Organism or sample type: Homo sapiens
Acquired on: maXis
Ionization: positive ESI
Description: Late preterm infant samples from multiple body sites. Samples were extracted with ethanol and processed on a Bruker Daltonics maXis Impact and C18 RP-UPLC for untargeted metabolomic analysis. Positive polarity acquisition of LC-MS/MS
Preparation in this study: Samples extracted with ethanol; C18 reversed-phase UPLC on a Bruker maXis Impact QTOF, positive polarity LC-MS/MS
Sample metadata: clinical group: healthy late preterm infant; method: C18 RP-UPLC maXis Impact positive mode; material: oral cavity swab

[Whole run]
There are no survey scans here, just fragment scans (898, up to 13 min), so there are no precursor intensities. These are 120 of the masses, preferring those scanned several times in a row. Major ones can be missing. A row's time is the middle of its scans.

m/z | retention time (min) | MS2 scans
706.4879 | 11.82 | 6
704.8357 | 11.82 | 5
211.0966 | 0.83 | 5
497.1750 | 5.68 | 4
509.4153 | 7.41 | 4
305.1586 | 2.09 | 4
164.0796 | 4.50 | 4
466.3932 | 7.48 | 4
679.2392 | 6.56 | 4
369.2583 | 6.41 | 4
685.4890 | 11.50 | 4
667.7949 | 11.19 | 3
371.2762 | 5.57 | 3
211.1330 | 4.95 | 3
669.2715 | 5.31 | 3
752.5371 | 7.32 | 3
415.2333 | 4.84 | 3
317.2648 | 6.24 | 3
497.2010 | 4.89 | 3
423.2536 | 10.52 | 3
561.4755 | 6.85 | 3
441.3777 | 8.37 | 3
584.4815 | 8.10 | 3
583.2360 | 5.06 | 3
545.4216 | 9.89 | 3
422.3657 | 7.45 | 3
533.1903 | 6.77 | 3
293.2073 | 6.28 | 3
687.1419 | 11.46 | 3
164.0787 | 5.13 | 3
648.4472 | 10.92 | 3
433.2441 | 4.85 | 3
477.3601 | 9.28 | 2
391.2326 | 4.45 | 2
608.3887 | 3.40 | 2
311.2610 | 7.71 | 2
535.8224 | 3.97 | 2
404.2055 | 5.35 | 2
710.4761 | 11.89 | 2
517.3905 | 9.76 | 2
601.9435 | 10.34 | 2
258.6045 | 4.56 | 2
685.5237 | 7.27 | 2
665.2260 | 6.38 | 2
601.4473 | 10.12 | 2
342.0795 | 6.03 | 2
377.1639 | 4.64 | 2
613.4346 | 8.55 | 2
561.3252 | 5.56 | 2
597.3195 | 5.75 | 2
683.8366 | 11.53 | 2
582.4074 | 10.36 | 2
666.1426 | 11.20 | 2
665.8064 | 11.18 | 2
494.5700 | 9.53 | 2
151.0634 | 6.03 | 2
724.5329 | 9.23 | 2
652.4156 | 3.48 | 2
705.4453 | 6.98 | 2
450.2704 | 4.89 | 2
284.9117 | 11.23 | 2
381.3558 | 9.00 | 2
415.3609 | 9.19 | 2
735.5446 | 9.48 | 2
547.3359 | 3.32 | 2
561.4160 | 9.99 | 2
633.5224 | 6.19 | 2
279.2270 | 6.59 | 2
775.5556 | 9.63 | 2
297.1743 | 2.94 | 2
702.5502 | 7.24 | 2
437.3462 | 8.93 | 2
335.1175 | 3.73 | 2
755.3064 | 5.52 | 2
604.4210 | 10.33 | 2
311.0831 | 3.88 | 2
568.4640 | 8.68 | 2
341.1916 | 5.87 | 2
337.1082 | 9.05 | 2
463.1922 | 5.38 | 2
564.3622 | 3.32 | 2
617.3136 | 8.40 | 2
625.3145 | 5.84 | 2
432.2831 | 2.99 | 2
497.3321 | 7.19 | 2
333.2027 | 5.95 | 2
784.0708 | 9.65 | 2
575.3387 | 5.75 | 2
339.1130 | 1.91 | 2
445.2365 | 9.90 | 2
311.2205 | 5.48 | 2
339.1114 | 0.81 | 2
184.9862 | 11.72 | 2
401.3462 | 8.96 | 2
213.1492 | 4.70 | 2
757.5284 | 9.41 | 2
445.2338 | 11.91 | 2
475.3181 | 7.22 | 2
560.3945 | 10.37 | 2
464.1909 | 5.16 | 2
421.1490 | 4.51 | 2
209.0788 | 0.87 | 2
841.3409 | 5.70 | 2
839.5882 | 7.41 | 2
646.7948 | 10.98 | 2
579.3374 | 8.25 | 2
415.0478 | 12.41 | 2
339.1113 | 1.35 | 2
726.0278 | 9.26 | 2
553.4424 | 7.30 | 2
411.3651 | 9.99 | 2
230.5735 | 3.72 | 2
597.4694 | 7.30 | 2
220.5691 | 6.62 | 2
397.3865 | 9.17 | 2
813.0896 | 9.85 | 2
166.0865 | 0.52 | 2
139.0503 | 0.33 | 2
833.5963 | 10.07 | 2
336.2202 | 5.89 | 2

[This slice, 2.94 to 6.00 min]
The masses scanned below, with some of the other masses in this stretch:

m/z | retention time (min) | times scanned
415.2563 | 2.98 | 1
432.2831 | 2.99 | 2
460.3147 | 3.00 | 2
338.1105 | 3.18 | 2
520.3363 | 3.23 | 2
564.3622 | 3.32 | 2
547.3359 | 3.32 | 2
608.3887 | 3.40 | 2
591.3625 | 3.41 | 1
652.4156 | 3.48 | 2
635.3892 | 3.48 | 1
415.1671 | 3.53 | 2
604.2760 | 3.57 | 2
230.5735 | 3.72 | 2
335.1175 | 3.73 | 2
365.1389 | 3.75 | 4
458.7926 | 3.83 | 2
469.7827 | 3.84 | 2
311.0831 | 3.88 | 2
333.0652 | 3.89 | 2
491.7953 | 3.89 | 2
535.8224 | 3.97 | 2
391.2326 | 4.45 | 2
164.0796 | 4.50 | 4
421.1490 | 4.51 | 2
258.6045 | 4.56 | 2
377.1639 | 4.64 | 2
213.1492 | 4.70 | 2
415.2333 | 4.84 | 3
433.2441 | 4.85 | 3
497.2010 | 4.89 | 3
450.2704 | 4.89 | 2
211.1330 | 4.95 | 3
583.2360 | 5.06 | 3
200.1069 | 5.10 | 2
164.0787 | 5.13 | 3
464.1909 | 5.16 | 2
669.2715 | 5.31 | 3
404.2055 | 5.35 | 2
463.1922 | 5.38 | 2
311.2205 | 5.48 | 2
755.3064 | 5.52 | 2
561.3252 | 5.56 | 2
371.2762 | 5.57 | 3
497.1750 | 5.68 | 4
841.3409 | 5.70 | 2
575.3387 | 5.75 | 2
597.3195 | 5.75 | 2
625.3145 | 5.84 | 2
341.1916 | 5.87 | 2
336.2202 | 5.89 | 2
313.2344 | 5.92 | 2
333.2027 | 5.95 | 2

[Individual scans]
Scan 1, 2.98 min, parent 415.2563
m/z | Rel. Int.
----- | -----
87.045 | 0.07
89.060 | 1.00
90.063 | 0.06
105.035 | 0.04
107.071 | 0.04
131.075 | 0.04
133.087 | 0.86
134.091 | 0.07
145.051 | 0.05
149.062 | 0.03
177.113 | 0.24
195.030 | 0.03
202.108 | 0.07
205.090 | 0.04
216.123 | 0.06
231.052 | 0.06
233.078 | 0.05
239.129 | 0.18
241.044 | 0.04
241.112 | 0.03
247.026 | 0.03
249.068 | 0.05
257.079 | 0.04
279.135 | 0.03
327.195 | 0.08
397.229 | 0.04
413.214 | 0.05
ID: [M+H]+ of C18H38O10, probably Nonaethylene glycol, OCCOCCOCCOCCOCCOCCOCCOCCOCCO.
Chance of each structure for C18H38O10 [M+H]+:
Nonaethylene glycol, OCCOCCOCCOCCOCCOCCOCCOCCOCCO (78%)
none of these (22%)
Peak formulas, by exact mass:
87.045: C4H7O2+
89.060: C4H9O2+ (*CCOCCO)
105.035: C7H5O+
107.071: C4H11O3+ (*OCCOCCO)
133.087: C6H13O3+ (*CCOCCOCCO)
145.051: C6H9O4+
177.113: C8H17O4+ (*CCOCCOCCOCCO)

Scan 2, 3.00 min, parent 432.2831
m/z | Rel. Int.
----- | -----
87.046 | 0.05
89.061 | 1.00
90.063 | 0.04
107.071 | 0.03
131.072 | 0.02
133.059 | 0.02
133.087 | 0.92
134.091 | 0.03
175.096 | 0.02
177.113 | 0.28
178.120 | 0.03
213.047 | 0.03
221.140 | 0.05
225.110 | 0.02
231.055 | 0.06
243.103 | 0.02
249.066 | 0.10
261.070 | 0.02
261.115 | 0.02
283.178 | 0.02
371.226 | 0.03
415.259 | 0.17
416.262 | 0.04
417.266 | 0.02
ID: Elutes with scan 1, and the two masses fit one molecule, C18H38O10, as [M+H]+ there and [M+NH4]+ here. [M+NH4]+ of C18H38O10, probably Nonaethylene glycol, OCCOCCOCCOCCOCCOCCOCCOCCOCCO.
Chance of each structure for C18H38O10 [M+NH4]+:
Nonaethylene glycol, OCCOCCOCCOCCOCCOCCOCCOCCOCCO (86%)
none of these (14%)
Peak formulas, by exact mass:
87.046: C4H7O2+
89.061: C4H9O2+ (*CCOCCO)
133.087: C6H13O3+ (*CCOCCOCCO)
177.113: C8H17O4+ (*CCOCCOCCOCCO)
221.140: C10H21O5+ (*CCOCCOCCOCCOCCO)
415.259: C18H39O10+

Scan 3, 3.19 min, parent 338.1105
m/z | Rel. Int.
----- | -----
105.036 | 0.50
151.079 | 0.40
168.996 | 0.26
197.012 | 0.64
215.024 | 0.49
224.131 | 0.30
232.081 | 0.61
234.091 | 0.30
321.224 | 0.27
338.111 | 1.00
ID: Tentative composition C18H18NaO5+. What was isolated is the M+1 isotope of that ion.

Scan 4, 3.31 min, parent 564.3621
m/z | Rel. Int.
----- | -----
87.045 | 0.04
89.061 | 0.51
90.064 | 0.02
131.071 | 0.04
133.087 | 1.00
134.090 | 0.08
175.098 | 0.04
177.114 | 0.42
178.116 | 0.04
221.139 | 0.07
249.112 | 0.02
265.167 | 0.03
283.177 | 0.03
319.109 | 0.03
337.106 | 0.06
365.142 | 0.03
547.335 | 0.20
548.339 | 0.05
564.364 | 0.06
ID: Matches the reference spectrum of dodecaethylene glycol. Formula C24H50O13, ion [M+NH4]+, structure C(O)COCCOCCOCCOCCOCCOCCOCCOCCOCCOCCOCCO. Stereochemistry is not determined.
Peak formulas, by exact mass:
87.045: C4H7O2+
89.061: C4H9O2+ (*CCOCCO)
131.071: C6H11O3+
133.087: C6H13O3+ (*CCOCCOCCO)
175.098: C8H15O4+
177.114: C8H17O4+ (*CCOCCOCCOCCO)
221.139: C10H21O5+ (*CCOCCOCCOCCOCCO)
265.167: C12H25O6+ (*CCOCCOCCOCCOCCOCCO)
547.335: C24H51O13+
564.364: C24H54NO13+ (precursor)

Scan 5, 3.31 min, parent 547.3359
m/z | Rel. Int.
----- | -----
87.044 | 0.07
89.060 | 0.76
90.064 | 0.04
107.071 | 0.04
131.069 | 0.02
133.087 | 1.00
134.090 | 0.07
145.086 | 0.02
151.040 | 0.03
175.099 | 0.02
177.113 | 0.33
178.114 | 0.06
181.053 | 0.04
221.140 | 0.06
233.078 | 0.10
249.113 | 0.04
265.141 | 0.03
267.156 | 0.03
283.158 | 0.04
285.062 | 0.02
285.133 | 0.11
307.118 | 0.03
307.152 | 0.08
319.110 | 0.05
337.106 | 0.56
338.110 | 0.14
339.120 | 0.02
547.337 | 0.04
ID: Comes out with scan 4, and together they fit one molecule, C24H50O13, as [M+NH4]+ there and [M+H]+ here. [M+H]+ of C24H50O13, probably dodecaethylene glycol, OCCOCCOCCOCCOCCOCCOCCOCCOCCOCCOCCOCCO.
Chance of each structure for C24H50O13 [M+H]+:
dodecaethylene glycol, OCCOCCOCCOCCOCCOCCOCCOCCOCCOCCOCCOCCO (77%)
none of these (23%)
Peak formulas, by exact mass:
87.044: C4H7O2+
89.060: C4H9O2+ (*CCOCCO)
107.071: C4H11O3+ (*OCCOCCO)
133.087: C6H13O3+ (*CCOCCOCCO)
177.113: C8H17O4+ (*CCOCCOCCOCCO)
221.140: C10H21O5+ (*CCOCCOCCOCCOCCO)
285.133: C14H21O6+
547.337: C24H51O13+ (precursor)

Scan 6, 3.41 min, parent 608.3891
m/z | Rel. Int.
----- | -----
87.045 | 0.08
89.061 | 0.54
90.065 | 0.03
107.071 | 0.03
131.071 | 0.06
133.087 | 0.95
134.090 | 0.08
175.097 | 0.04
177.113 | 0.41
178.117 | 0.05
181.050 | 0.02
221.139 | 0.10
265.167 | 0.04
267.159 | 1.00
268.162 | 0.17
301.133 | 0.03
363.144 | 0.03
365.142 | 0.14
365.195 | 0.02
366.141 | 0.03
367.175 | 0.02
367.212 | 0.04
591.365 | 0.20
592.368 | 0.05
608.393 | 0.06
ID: [M+NH4]+ of C26H54O14; best candidate, uncertain: HO-PEG13-OH, OCCOCCOCCOCCOCCOCCOCCOCCOCCOCCOCCOCCOCCO.
Chance of each structure for C26H54O14 [M+NH4]+:
HO-PEG13-OH, OCCOCCOCCOCCOCCOCCOCCOCCOCCOCCOCCOCCOCCO (62%)
none of these (38%)
Peak formulas, by exact mass:
87.045: C4H7O2+
89.061: C4H9O2+
131.071: C6H11O3+
133.087: C6H13O3+
177.113: C8H17O4+
221.139: C10H21O5+
267.159: C15H23O4+
591.365: C26H55O14+
608.393: C26H58NO14+ (precursor)

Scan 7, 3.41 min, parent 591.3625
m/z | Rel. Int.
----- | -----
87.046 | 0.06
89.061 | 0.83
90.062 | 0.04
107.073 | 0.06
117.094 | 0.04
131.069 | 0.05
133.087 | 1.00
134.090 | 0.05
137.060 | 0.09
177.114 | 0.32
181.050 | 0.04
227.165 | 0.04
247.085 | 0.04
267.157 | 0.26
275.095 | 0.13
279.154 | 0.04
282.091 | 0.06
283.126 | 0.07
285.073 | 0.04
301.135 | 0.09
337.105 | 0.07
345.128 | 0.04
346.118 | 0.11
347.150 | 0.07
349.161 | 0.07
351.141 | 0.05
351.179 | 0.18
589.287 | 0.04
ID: Comes out with scan 6, and the two masses fit one molecule, C26H54O14, as [M+NH4]+ there and [M+H]+ here. [M+H]+ of C26H54O14, probably HO-PEG13-OH, OCCOCCOCCOCCOCCOCCOCCOCCOCCOCCOCCOCCOCCO.
Chance of each structure for C26H54O14 [M+H]+:
HO-PEG13-OH, OCCOCCOCCOCCOCCOCCOCCOCCOCCOCCOCCOCCOCCO (75%)
none of these (25%)
Peak formulas, by exact mass:
87.046: C4H7O2+
89.061: C4H9O2+ (*CCOCCO)
133.087: C6H13O3+ (*CCOCCOCCO)
137.060: C8H9O2+
177.114: C8H17O4+ (*CCOCCOCCOCCO)
181.050: C9H9O4+
227.165: C13H23O3+
247.085: C10H15O7+
267.157: C15H23O4+
275.095: C15H15O5+

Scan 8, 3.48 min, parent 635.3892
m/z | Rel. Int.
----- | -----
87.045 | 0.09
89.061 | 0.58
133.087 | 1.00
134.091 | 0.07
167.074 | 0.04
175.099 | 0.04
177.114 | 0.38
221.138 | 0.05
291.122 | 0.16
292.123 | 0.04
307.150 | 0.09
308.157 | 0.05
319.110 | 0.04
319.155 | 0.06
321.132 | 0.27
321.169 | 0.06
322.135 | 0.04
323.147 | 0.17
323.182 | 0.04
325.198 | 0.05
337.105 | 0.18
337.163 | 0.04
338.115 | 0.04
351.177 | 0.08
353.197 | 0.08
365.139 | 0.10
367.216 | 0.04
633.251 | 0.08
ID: [M+H]+ of C28H58O15, probably HO-PEG14-OH, OCCOCCOCCOCCOCCOCCOCCOCCOCCOCCOCCOCCOCCOCCO.
Chance of each structure for C28H58O15 [M+H]+:
HO-PEG14-OH, OCCOCCOCCOCCOCCOCCOCCOCCOCCOCCOCCOCCOCCOCCO (79%)
none of these (21%)
Peak formulas, by exact mass:
87.045: C4H7O2+
89.061: C4H9O2+ (*CCOCCO)
133.087: C6H13O3+ (*CCOCCOCCO)
175.099: C8H15O4+
177.114: C8H17O4+ (*CCOCCOCCOCCO)
221.138: C10H21O5+ (*CCOCCOCCOCCOCCO)
291.122: C16H19O5+
307.150: C24H19+
319.155: C18H23O5+
321.169: C18H25O5+
323.182: C25H23+
325.198: C25H25+

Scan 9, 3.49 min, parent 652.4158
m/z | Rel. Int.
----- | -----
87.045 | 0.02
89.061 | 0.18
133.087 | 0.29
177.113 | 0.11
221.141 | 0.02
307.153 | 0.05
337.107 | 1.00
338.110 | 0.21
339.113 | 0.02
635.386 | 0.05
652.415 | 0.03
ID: Appears at about the same time as scan 8, and together they fit one molecule, C28H58O15, as [M+H]+ there and [M+NH4]+ here. That would make the ion C28H62NO15+.

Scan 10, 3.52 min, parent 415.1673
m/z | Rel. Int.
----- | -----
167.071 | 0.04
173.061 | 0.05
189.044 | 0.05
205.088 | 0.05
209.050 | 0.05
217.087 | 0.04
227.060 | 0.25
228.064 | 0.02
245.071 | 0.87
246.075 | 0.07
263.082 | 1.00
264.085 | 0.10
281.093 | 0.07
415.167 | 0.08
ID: Ranked ion formulas (unconfirmed): C22H27N2O4S+ 0.21.

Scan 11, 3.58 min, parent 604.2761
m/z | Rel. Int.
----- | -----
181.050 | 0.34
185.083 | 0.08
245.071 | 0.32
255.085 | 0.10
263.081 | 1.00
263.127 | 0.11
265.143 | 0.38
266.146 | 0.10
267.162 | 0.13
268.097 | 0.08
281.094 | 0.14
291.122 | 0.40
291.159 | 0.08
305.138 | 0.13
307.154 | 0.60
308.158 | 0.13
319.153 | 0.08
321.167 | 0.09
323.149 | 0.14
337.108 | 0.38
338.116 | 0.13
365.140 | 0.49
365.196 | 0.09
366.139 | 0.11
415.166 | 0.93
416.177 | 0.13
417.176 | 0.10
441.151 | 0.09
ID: Tentative composition C30H39N5NaO7+. This ion alone may not settle the call.

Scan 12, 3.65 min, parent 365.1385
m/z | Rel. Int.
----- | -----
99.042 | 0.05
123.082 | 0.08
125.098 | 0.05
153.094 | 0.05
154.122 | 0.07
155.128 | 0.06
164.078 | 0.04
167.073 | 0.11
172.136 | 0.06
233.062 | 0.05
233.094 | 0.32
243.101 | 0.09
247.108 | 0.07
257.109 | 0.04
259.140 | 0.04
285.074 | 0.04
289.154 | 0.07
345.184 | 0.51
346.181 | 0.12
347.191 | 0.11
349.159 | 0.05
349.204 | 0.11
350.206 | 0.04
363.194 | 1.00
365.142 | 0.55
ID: Tentative composition C20H22NaO5+. This scan alone may not settle the call.

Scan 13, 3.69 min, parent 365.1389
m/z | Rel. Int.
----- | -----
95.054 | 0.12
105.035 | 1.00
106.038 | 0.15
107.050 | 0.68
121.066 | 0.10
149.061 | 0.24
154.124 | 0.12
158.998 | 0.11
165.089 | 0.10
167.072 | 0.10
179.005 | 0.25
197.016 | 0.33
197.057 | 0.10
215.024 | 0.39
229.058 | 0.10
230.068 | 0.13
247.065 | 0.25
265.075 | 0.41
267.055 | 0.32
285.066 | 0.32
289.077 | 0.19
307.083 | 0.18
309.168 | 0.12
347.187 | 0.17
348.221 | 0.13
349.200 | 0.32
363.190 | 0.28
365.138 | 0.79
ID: Tentative composition C20H22NaO5+. This scan alone may not settle the call.

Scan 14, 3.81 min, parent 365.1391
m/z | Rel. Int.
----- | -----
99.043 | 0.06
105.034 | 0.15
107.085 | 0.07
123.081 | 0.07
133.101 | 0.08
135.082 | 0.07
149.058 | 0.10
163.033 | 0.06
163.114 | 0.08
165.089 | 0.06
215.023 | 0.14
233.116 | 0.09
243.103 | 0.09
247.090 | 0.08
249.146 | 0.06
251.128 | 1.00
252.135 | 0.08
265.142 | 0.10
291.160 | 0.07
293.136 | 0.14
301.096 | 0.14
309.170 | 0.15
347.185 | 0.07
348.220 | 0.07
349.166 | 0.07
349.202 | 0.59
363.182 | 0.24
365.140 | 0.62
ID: Tentative composition C20H22NaO5+. This scan alone may not settle the call.

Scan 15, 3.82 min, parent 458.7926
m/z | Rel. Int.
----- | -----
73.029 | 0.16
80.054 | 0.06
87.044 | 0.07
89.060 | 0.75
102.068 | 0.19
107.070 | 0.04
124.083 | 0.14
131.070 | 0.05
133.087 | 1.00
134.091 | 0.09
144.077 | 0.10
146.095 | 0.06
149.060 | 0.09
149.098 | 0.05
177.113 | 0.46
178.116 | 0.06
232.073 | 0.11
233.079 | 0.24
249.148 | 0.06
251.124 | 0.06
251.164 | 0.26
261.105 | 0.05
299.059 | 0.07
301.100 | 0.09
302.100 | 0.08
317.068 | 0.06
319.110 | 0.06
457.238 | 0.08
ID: By mass alone: 89.060 C4H9O2+, 87.044 C4H7O2+, 73.029 C3H5O2+. Often a marker: 89.060 (polyethylene glycol unit); isomers are possible.

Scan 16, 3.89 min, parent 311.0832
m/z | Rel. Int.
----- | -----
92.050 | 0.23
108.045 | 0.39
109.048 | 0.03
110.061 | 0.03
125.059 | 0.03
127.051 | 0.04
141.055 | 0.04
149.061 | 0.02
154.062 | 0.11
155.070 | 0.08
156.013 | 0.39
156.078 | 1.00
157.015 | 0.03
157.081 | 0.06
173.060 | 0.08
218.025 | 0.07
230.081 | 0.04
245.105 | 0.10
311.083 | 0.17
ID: [M+H]+ of C12H14N4O4S, probably Sulfadimethoxine, COc1cc(NS(=O)(=O)c2ccc(N)cc2)nc(OC)n1.
Chance of each structure for C12H14N4O4S [M+H]+:
Sulfadimethoxine, COc1cc(NS(=O)(=O)c2ccc(N)cc2)nc(OC)n1 (79%)
sulphamoprine, COc1cc(OC)nc(NS(=O)(=O)c2ccc(N)cc2)n1 (9%)
Sulfadoxine, COc1ncnc(NS(=O)(=O)c2ccc(N)cc2)c1OC (5%)
none of these (7%)
Peak formulas, by exact mass:
92.050: C6H6N+ (*c1ccc(N)cc1)
108.045: C6H6NO+
141.055: C7H9O3+
154.062: C6H8N3O2+ (*Nc1cc(OC)nc(OC)n1)
155.070: C8H11O3+
156.013: C6H6NO2S+ (*S(=O)(=O)c1ccc(N)cc1)
156.078: C6H10N3O2+ (*Nc1cc(OC)nc(OC)n1)
218.025: C6H8N3O4S+ (*S(=O)(=O)Nc1cc(OC)nc(OC)n1)
245.105: C12H13N4O2+
311.083: C12H15N4O4S+ (precursor)

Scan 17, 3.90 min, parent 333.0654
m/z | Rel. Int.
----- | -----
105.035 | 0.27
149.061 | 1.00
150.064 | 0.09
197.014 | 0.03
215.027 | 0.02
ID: Comes out with scan 16, and the two masses fit one molecule, C12H14N4O4S, as [M+H]+ there and [M+Na]+ here. [M+Na]+ of C12H14N4O4S, probably Sulfadimethoxine, COc1cc(NS(=O)(=O)c2ccc(N)cc2)nc(OC)n1. This ion alone may not settle the call.
Peak formulas, by exact mass:
105.035: C7H5O+
149.061: C9H9O2+

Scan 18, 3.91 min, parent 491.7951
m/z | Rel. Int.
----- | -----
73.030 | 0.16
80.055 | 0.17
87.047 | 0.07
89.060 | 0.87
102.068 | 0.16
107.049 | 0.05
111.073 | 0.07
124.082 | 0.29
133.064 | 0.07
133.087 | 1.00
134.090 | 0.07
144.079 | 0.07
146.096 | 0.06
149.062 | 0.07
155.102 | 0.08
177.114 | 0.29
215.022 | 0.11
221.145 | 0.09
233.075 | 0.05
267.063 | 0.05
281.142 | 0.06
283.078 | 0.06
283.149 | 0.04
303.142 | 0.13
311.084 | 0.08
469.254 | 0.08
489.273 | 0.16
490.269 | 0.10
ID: By mass alone: 89.060 C4H9O2+, 73.030 C3H5O2+. Often a marker: 89.060 (polyethylene glycol unit); isomers are possible.

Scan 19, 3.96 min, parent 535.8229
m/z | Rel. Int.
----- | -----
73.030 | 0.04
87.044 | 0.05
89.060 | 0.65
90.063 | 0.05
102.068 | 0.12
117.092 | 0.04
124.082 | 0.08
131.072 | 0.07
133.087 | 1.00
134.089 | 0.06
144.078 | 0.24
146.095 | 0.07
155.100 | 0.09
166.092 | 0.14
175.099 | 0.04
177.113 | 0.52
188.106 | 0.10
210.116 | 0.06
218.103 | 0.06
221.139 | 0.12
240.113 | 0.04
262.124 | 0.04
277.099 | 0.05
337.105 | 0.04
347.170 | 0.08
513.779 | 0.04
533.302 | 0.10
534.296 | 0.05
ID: By mass alone: 89.060 C4H9O2+, 87.044 C4H7O2+. Often a marker: 89.060 (polyethylene glycol unit); isomers are possible.

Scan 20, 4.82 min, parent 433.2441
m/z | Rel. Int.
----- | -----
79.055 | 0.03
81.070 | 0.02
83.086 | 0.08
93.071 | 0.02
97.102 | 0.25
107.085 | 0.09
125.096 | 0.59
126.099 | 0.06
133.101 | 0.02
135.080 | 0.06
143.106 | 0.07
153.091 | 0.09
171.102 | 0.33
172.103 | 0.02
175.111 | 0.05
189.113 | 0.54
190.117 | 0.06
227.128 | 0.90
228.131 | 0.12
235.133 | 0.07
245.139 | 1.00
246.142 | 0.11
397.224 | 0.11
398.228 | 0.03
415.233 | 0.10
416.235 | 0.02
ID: Tentative composition C21H37O9+.
Peak formulas, by exact mass:
83.086: C6H11+
97.102: C7H13+
107.085: C8H11+
125.096: C8H13O+
135.080: C9H11O+
143.106: C8H15O2+
153.091: C9H13O2+
171.102: C9H15O3+
175.111: C12H15O+
189.113: C9H17O4+
227.128: C12H19O4+
235.133: C14H19O3+
245.139: C12H21O5+
397.224: C21H33O7+
415.233: C21H35O8+

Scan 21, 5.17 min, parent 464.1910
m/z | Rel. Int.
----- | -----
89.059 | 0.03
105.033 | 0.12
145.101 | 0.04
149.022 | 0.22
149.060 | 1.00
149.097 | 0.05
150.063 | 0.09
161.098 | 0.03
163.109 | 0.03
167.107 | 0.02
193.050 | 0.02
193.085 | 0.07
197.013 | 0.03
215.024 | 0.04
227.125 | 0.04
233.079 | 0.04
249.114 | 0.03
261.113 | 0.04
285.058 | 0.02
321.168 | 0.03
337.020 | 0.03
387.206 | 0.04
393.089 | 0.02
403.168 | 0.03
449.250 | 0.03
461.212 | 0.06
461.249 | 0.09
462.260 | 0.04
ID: C23H30NO9+; most likely C23H26O9 as [M+NH4]+. No structure assigned. Likely class: Benzene and substituted derivatives.
Chance of each structure for C23H26O9 [M+NH4]+:
O=C(OCCOCCOC(=O)c1ccccc1C(=O)OCCOCCO)c1ccccc1 (in silico) (23%)
none of these (77%)
Peak formulas, by exact mass:
105.033: C7H5O+
149.022: C8H5O3+
149.060: C9H9O2+
149.097: C10H13O+
193.085: C11H13O3+
233.079: C13H13O4+
261.113: C15H17O4+

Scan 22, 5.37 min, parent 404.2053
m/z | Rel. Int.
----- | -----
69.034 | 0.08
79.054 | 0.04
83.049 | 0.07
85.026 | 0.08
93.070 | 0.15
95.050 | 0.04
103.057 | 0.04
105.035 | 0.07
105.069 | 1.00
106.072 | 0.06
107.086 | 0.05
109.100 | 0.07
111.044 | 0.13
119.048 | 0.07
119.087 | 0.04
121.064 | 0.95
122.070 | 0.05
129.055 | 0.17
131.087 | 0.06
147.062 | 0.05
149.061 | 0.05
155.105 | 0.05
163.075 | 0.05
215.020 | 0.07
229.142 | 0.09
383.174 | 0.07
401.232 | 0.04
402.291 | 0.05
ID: C22H30NO6+; most likely C22H26O6 as [M+NH4]+. No structure assigned.
Chance of each structure for C22H26O6 [M+NH4]+:
Cc1ccc(C2OC3COC(c4ccc(C)cc4)OC3C(C(O)CO)O2)cc1 (47%)
Cc1ccc(C2OCC(C(O)C(O)C3COC(c4ccc(C)cc4)O3)O2)cc1 (9%)
Cc1ccccc1C1OC2COC(c3ccccc3C)OC2C(C(O)CO)O1 (4%)
Cc1ccc(C2OCC(C3OC(c4ccc(C)cc4)OC3C(O)CO)O2)cc1 (3%)
none of these (37%)
Peak formulas, by exact mass:
69.034: C4H5O+
79.054: C6H7+
83.049: C5H7O+
93.070: C7H9+
95.050: C6H7O+
105.035: C7H5O+
105.069: C8H9+
107.086: C8H11+
109.100: C8H13+
111.044: C6H7O2+
119.048: C8H7O+
119.087: C9H11+
121.064: C8H9O+
129.055: C6H9O3+
131.087: C10H11+
149.061: C9H9O2+
163.075: C10H11O2+
229.142: C12H21O4+

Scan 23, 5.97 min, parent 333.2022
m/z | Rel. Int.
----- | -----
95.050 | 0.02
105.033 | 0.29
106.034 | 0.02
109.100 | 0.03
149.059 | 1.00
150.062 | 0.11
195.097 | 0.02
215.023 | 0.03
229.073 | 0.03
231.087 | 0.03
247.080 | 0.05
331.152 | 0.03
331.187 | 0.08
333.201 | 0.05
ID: The ion is C18H30NaO4+. This ion alone may not settle the call.

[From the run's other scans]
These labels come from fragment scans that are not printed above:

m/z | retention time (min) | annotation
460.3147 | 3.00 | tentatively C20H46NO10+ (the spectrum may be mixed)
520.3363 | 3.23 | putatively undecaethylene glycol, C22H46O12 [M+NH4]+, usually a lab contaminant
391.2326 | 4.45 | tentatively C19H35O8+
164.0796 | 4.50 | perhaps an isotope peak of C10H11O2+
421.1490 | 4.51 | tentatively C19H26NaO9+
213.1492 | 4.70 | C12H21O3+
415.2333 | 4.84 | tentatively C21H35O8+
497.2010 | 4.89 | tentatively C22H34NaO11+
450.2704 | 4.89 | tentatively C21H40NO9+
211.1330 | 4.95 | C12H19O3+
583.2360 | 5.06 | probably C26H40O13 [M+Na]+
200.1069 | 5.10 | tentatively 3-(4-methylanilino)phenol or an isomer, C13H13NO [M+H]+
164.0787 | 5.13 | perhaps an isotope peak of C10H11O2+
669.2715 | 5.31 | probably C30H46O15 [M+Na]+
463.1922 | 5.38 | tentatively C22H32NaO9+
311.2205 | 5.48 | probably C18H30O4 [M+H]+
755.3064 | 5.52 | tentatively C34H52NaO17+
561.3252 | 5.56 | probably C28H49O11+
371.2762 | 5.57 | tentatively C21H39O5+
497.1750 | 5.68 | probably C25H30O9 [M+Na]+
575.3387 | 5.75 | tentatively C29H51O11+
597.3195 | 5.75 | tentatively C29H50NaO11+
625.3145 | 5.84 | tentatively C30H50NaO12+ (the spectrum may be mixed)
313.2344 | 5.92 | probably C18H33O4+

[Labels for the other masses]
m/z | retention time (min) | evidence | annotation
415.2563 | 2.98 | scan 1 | likely Nonaethylene glycol, C18H38O10 [M+H]+, usually a lab contaminant
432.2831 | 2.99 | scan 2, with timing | probably [M+NH4]+ of the molecule that gives 415.2563 (likely Nonaethylene glycol), usually a lab contaminant
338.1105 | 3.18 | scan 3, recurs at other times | perhaps an isotope peak of C18H18NaO5+ (perhaps background, or a peak's tail)
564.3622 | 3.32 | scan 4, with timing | probably [M+NH4]+ of the molecule that gives 547.3359 (likely dodecaethylene glycol), usually a lab contaminant
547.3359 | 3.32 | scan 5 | likely dodecaethylene glycol, C24H50O13 [M+H]+, usually a lab contaminant
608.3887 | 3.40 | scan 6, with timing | probably [M+NH4]+ of the molecule that gives 591.3625 (likely HO-PEG13-OH), usually a lab contaminant
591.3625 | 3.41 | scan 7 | likely HO-PEG13-OH, C26H54O14 [M+H]+, usually a lab contaminant
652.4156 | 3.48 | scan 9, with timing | probably [M+NH4]+ of the molecule that gives 635.3892 (likely HO-PEG14-OH), usually a lab contaminant
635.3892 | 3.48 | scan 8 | likely HO-PEG14-OH, C28H58O15 [M+H]+, usually a lab contaminant
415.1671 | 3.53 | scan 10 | unknown
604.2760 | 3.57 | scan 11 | tentatively C30H39N5NaO7+
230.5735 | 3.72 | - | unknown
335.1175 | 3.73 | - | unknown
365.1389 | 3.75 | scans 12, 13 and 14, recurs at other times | tentatively C20H22NaO5+ (perhaps background, or a peak's tail)
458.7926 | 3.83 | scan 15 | unknown
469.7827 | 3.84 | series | likely a PEG-type polymer or detergent, one of a series with steps of C2H4O
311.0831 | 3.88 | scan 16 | likely Sulfadimethoxine, C12H14N4O4S [M+H]+, often an added standard
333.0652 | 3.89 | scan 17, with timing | probably [M+Na]+ of the molecule that gives 311.0831 (likely Sulfadimethoxine), often an added standard
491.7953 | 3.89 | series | likely a PEG-type polymer or detergent, one of a series with steps of C2H4O
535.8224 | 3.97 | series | likely a PEG-type polymer or detergent, one of a series with steps of C2H4O
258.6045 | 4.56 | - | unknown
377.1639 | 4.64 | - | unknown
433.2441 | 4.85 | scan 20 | tentatively C21H37O9+
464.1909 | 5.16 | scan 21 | probably C23H26O9 [M+NH4]+
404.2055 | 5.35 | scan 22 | probably C22H26O6 [M+NH4]+
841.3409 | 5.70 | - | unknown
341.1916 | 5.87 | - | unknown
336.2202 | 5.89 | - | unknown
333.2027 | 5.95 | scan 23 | probably C18H30NaO4+

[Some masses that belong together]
- At 2.98 min, 2 masses probably come from one molecule, likely Nonaethylene glycol (C18H38O10), usually a lab contaminant: 415.2563 [M+H]+ and 432.2831 [M+NH4]+.
- At 3.32 min, 2 masses probably come from one molecule, likely dodecaethylene glycol (C24H50O13), usually a lab contaminant: 547.3359 [M+H]+ and 564.3622 [M+NH4]+.
- At 3.41 min, 2 masses probably come from one molecule, likely HO-PEG13-OH (C26H54O14), usually a lab contaminant: 591.3625 [M+H]+ and 608.3887 [M+NH4]+.
- At 3.48 min, 2 masses probably come from one molecule, likely HO-PEG14-OH (C28H58O15), usually a lab contaminant: 635.3892 [M+H]+ and 652.4156 [M+NH4]+.
- At 3.88 min, 2 masses probably come from one molecule, likely Sulfadimethoxine (C12H14N4O4S), often an added standard: 311.0831 [M+H]+ and 333.0652 [M+Na]+.